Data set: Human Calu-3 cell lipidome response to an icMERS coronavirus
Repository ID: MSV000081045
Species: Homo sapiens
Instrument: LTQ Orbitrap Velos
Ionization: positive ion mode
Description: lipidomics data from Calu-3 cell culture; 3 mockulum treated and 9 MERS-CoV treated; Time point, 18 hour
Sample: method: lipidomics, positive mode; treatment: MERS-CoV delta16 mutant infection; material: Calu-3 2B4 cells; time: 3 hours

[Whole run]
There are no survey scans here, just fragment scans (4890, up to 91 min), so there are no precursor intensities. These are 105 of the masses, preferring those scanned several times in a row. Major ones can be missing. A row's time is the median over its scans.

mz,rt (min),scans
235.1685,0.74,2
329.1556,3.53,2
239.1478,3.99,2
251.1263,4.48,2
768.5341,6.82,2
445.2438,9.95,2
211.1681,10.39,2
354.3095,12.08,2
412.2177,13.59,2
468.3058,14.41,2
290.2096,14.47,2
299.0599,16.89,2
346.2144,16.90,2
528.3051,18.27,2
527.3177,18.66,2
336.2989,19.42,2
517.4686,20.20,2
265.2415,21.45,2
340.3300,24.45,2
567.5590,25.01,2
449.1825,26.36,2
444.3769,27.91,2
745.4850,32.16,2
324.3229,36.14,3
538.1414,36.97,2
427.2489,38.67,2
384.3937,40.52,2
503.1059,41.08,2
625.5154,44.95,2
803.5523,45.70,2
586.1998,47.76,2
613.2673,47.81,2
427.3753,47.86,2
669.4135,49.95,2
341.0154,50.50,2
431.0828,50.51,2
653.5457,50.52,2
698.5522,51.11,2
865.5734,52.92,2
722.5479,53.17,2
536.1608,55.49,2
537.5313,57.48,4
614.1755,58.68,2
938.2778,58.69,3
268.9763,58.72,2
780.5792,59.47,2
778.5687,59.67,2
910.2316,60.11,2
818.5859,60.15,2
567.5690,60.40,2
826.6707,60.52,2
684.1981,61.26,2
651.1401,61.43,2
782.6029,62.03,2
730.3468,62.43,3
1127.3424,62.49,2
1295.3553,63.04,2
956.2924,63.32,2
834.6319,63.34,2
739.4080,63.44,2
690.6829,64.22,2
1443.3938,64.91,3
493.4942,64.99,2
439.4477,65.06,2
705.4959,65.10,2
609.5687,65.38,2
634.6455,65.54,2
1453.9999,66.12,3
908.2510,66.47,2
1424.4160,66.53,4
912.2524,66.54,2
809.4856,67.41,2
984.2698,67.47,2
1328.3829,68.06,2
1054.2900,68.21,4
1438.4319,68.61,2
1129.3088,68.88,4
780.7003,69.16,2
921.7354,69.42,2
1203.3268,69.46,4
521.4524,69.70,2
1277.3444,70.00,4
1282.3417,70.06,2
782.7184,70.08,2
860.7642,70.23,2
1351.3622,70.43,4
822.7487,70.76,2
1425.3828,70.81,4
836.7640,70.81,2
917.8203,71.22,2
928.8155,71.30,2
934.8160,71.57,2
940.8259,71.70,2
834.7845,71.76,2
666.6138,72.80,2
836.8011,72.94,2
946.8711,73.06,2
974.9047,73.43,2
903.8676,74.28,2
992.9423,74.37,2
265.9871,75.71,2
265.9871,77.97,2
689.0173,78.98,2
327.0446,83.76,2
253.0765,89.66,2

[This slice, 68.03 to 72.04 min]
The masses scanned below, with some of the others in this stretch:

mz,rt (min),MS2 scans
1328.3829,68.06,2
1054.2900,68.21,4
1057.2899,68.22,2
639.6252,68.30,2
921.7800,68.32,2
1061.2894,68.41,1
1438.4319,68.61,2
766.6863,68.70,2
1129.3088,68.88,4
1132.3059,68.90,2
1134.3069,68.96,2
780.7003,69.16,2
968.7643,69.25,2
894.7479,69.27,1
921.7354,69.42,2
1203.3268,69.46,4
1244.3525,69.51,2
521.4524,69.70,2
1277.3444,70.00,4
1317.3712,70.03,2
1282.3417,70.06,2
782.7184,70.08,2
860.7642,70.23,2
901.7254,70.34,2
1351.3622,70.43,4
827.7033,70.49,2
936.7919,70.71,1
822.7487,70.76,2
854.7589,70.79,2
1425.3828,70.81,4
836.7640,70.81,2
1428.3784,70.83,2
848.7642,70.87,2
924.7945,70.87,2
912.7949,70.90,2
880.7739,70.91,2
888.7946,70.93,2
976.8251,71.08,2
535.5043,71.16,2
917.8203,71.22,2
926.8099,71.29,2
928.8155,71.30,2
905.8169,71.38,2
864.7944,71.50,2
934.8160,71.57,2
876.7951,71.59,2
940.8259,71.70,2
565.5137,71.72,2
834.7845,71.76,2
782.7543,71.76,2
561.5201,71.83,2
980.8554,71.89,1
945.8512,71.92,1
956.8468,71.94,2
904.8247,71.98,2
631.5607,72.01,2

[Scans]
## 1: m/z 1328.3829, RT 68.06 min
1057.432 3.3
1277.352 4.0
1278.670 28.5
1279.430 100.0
Best ion formula, uncertain: C88H179N2O4+. This ion alone may not settle the call. Much of the strong signal is not assigned to this ion.

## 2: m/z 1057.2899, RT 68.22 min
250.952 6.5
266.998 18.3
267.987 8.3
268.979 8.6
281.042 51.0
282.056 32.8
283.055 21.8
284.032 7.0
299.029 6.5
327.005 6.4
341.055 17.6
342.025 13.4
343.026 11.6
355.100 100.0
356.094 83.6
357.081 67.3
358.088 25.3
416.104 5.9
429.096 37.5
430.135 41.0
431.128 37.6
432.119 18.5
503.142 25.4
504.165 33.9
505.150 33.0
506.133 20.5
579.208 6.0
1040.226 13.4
Reads as siloxane background ion. A better scan would help confirm this. Estimated probability 0.93.

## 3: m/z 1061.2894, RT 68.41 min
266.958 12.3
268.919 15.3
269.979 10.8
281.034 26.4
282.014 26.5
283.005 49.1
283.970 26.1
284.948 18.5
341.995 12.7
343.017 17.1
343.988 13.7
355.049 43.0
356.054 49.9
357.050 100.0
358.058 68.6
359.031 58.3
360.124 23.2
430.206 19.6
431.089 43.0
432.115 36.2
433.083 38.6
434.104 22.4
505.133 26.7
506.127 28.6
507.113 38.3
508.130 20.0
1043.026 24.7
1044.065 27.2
Reads as siloxane background ion. A better scan would help confirm this. Estimated probability 0.88.

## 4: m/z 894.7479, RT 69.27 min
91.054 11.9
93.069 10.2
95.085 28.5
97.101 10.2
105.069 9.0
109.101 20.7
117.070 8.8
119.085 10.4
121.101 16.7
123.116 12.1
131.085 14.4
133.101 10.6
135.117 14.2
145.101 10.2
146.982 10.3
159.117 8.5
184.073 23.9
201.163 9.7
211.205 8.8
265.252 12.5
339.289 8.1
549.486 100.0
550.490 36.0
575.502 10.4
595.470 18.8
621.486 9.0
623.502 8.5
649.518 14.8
triacylglycerol; TG 54:7; C57H96O6; [M+NH4]+. Only the total of carbons and double bonds is known.
Assigned peaks: 91.054 = C7H7+; 93.069 = C7H9+; 95.085 = C7H11+; 97.101 = C7H13+; 105.069 = C8H9+; 109.101 = C8H13+; 117.070 = C9H9+; 119.085 = C9H11+; 121.101 = C9H13+; 123.116 = C9H15+; 131.085 = C10H11+; 133.101 = C10H13+; 135.117 = C10H15+; 145.101 = C11H13+; 159.117 = C12H15+; 201.163 = C15H21+; 211.205 = C14H27O+; 265.252 = C18H33O+; 339.289 = C21H39O3+; 549.486 = C35H65O4+; 575.502 = C37H67O4+; 595.470 = C39H63O4+; 621.486 = C41H65O4+; 623.502 = C41H67O4+; 649.518 = C43H69O4+

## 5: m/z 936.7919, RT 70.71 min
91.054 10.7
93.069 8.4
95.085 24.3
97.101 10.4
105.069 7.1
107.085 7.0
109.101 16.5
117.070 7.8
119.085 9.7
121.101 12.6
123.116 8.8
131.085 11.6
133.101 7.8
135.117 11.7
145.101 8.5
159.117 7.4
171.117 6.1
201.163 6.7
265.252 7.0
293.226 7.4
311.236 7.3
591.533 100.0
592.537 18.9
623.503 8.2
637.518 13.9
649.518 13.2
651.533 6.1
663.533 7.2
Level 3: TG 57:7 | C60H102O6 | [M+NH4]+. Only the total of carbons and double bonds is known.
Assigned peaks: 91.054 = C7H7+; 93.069 = C7H9+; 95.085 = C7H11+; 97.101 = C7H13+; 105.069 = C8H9+; 107.085 = C8H11+; 109.101 = C8H13+; 117.070 = C9H9+; 119.085 = C9H11+; 121.101 = C9H13+; 123.116 = C9H15+; 131.085 = C10H11+; 133.101 = C10H13+; 135.117 = C10H15+; 145.101 = C11H13+; 159.117 = C12H15+; 171.117 = C13H15+; 201.163 = C15H21+; 265.252 = C18H33O+; 293.226 = C22H29+; 311.236 = C22H31O+; 591.533 = C38H71O4+; 623.503 = C41H67O4+; 637.518 = C42H69O4+; 649.518 = C43H69O4+; 651.533 = C43H71O4+; 663.533 = C44H71O4+

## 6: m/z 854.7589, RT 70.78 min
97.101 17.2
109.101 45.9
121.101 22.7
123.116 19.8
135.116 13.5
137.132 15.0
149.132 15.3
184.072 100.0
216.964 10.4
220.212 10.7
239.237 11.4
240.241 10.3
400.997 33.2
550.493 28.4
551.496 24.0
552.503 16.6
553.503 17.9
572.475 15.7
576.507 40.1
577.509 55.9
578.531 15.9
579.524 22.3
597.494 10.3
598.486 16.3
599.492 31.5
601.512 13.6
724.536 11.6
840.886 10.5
Low-mass fragments fit 149.132 C11H17+, 137.132 C10H17+, 135.116 C10H15+, 123.116 C9H15+, 121.101 C9H13+, 109.101 C8H13+, 97.101 C7H13+.

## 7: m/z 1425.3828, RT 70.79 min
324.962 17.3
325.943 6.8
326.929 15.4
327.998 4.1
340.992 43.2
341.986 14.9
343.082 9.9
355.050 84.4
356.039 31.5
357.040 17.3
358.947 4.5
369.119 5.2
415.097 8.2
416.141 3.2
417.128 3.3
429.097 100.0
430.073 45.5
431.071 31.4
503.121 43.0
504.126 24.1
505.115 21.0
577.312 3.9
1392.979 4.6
Reads as siloxane background ion. A better scan would help confirm this. Estimated probability 0.93.

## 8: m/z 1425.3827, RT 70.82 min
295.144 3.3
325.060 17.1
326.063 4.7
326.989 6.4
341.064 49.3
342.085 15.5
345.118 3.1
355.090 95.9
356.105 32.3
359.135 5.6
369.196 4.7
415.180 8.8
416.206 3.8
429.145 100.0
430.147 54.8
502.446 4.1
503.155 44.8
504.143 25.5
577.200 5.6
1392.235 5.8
Reads as siloxane background ion. A better scan would help confirm this. Estimated probability 0.93.

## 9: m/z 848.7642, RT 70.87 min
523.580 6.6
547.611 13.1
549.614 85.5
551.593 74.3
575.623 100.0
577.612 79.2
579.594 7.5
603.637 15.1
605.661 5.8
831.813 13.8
Best ion formula, uncertain: C53H102NO6+. A better scan would help confirm this.

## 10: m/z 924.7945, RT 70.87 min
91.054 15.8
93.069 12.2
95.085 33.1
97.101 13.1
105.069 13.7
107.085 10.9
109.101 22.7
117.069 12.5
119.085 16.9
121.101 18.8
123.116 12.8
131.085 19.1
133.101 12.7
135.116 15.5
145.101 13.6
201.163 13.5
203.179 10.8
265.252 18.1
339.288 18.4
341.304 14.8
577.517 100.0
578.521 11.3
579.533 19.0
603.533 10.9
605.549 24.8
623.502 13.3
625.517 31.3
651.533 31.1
Level 3: TG 56:6 | C59H102O6 | [M+NH4]+.
Assigned peaks: 91.054 = C7H7+; 93.069 = C7H9+; 95.085 = C7H11+; 97.101 = C7H13+; 105.069 = C8H9+; 107.085 = C8H11+; 109.101 = C8H13+; 117.069 = C9H9+; 119.085 = C9H11+; 121.101 = C9H13+; 123.116 = C9H15+; 131.085 = C10H11+; 133.101 = C10H13+; 135.116 = C10H15+; 145.101 = C11H13+; 201.163 = C15H21+; 203.179 = C15H23+; 265.252 = C18H33O+; 339.288 = C21H39O3+; 341.304 = C21H41O3+; 577.517 = C37H69O4+; 579.533 = C37H71O4+; 603.533 = C39H71O4+; 605.549 = C39H73O4+; 623.502 = C41H67O4+; 625.517 = C41H69O4+; 651.533 = C43H71O4+

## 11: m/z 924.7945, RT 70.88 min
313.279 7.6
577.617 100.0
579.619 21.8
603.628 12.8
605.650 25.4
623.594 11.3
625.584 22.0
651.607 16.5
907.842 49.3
Best ion formula, uncertain: C59H106NO6+. Estimated probability 0.89.
Assigned peaks: 623.594 = C40H79O4+; 651.607 = C45H79O2+

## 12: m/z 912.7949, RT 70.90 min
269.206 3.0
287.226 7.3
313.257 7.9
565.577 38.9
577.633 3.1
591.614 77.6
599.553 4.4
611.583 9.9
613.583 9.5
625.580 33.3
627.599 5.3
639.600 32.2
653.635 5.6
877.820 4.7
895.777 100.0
Best ion formula, uncertain: C58H106NO6+. A better scan would help confirm this.

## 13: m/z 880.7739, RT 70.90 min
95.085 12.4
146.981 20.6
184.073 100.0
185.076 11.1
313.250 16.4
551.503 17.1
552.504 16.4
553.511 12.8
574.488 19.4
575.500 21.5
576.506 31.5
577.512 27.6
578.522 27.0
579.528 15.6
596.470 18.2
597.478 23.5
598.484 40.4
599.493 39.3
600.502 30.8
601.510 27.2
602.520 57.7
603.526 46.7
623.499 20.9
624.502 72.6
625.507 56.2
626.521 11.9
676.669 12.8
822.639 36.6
Low-mass fragments fit 95.085 C7H11+.

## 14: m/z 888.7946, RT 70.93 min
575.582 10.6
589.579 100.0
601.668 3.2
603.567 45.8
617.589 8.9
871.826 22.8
Best ion formula, uncertain: C56H106NO6+. Estimated probability 0.73.
Assigned peaks: 603.567 = C40H75O3+

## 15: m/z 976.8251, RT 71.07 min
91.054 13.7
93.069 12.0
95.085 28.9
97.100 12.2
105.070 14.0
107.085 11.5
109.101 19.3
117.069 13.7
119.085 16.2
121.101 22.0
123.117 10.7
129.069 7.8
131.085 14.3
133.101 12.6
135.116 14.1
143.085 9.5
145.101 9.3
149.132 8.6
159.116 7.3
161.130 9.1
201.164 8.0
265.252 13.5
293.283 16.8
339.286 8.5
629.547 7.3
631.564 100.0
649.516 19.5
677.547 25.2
[M+NH4]+ of TG 60:8, C63H106O6 (rule-based lipid annotation).
Assigned peaks: 91.054 = C7H7+; 93.069 = C7H9+; 95.085 = C7H11+; 97.100 = C7H13+; 105.070 = C8H9+; 107.085 = C8H11+; 109.101 = C8H13+; 117.069 = C9H9+; 119.085 = C9H11+; 121.101 = C9H13+; 123.117 = C9H15+; 129.069 = C10H9+; 131.085 = C10H11+; 133.101 = C10H13+; 135.116 = C10H15+; 143.085 = C11H11+; 145.101 = C11H13+; 149.132 = C11H17+; 159.116 = C12H15+; 201.164 = C15H21+; 265.252 = C18H33O+; 293.283 = C20H37O+; 629.547 = C41H73O4+; 631.564 = C41H75O4+; 649.516 = C43H69O4+; 677.547 = C45H73O4+

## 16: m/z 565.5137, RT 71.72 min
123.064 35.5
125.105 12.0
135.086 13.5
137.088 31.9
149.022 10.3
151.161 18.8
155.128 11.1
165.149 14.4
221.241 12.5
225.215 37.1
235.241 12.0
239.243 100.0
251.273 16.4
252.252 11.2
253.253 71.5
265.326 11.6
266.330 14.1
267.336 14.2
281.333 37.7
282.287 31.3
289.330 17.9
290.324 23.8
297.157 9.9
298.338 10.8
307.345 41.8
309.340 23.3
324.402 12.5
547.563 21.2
The ion is C36H69O4+. A better scan would help confirm this.

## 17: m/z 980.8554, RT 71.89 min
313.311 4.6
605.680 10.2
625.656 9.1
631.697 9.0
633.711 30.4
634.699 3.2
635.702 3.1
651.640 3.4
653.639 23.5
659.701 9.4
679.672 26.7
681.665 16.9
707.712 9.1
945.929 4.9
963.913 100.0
Best ion formula, uncertain: C63H114NO6+.

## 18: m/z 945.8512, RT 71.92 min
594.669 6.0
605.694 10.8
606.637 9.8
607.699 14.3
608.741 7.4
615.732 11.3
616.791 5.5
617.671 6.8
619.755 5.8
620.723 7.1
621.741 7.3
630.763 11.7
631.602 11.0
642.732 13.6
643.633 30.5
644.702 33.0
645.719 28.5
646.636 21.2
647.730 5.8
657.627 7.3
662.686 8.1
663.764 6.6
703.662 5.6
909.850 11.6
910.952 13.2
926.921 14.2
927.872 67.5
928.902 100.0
Best ion formula, uncertain: C59H113N2O6+. This ion alone may not settle the call.

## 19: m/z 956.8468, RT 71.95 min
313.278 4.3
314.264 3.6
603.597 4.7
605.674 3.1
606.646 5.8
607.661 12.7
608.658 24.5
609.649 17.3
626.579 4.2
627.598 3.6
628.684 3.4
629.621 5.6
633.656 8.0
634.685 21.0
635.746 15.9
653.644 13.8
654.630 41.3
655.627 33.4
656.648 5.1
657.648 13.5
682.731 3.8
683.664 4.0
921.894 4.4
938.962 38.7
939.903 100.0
Best ion formula, uncertain: C61H112NO6+. What was isolated is the M+2 isotope of that ion.

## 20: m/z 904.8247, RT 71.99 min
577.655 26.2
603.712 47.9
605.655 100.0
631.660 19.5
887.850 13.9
C57H110NO6+; most likely C57H106O6 as [M+NH4]+. No structure assigned. Estimated probability 0.70.
Assigned peaks: 605.655 = C42H85O+

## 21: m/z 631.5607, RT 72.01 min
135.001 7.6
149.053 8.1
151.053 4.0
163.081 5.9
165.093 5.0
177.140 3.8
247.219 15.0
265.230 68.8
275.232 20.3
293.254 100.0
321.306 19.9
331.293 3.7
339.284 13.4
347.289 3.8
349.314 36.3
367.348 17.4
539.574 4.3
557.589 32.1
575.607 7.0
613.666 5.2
Best ion formula, uncertain: C41H75O4+. A better scan would help confirm this. Much of the strong signal is not assigned to this ion.

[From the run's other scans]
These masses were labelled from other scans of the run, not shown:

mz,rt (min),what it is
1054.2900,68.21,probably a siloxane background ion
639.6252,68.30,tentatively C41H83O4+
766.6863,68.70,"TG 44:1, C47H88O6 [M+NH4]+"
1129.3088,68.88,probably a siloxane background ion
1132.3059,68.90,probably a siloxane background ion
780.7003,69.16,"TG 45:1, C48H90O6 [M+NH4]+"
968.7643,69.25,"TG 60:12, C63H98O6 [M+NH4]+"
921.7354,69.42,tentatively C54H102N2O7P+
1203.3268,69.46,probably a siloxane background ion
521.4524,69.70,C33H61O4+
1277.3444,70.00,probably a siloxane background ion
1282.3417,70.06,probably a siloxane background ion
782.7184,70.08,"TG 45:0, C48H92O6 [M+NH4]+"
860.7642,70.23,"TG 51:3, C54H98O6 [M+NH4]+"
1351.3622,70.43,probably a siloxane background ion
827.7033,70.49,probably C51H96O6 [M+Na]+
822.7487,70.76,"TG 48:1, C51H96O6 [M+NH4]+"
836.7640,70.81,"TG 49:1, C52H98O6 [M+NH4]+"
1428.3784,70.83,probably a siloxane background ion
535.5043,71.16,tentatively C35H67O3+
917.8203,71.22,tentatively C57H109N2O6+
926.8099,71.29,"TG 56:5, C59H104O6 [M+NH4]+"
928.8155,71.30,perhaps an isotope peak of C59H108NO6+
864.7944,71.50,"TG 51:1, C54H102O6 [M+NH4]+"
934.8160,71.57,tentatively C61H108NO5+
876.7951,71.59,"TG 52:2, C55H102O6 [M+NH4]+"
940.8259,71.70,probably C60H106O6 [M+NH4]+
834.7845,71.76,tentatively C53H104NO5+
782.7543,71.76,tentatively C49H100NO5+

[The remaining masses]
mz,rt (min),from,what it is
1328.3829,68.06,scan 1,tentatively C88H179N2O4+ (the spectrum may be mixed)
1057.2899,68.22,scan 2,probably a siloxane background ion
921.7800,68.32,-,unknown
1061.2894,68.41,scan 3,probably a siloxane background ion
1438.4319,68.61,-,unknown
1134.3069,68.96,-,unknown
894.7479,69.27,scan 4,"TG 54:7, C57H96O6 [M+NH4]+"
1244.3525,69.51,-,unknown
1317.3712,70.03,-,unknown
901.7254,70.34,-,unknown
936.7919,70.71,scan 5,"TG 57:7, C60H102O6 [M+NH4]+"
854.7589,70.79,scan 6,unknown
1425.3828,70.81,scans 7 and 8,probably a siloxane background ion
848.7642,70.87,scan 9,tentatively C53H102NO6+
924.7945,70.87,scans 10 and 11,"TG 56:6, C59H102O6 [M+NH4]+"
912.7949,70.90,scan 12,tentatively C58H106NO6+
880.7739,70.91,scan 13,unknown
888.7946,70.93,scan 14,tentatively C56H106NO6+
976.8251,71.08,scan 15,"TG 60:8, C63H106O6 [M+NH4]+"
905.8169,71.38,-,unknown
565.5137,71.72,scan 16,probably C36H69O4+
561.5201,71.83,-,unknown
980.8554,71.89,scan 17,tentatively C63H114NO6+
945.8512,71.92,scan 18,tentatively C59H113N2O6+
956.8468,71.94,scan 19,perhaps an isotope peak of C61H112NO6+
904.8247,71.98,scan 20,probably C57H106O6 [M+NH4]+
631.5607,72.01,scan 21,tentatively C41H75O4+ (the spectrum may be mixed)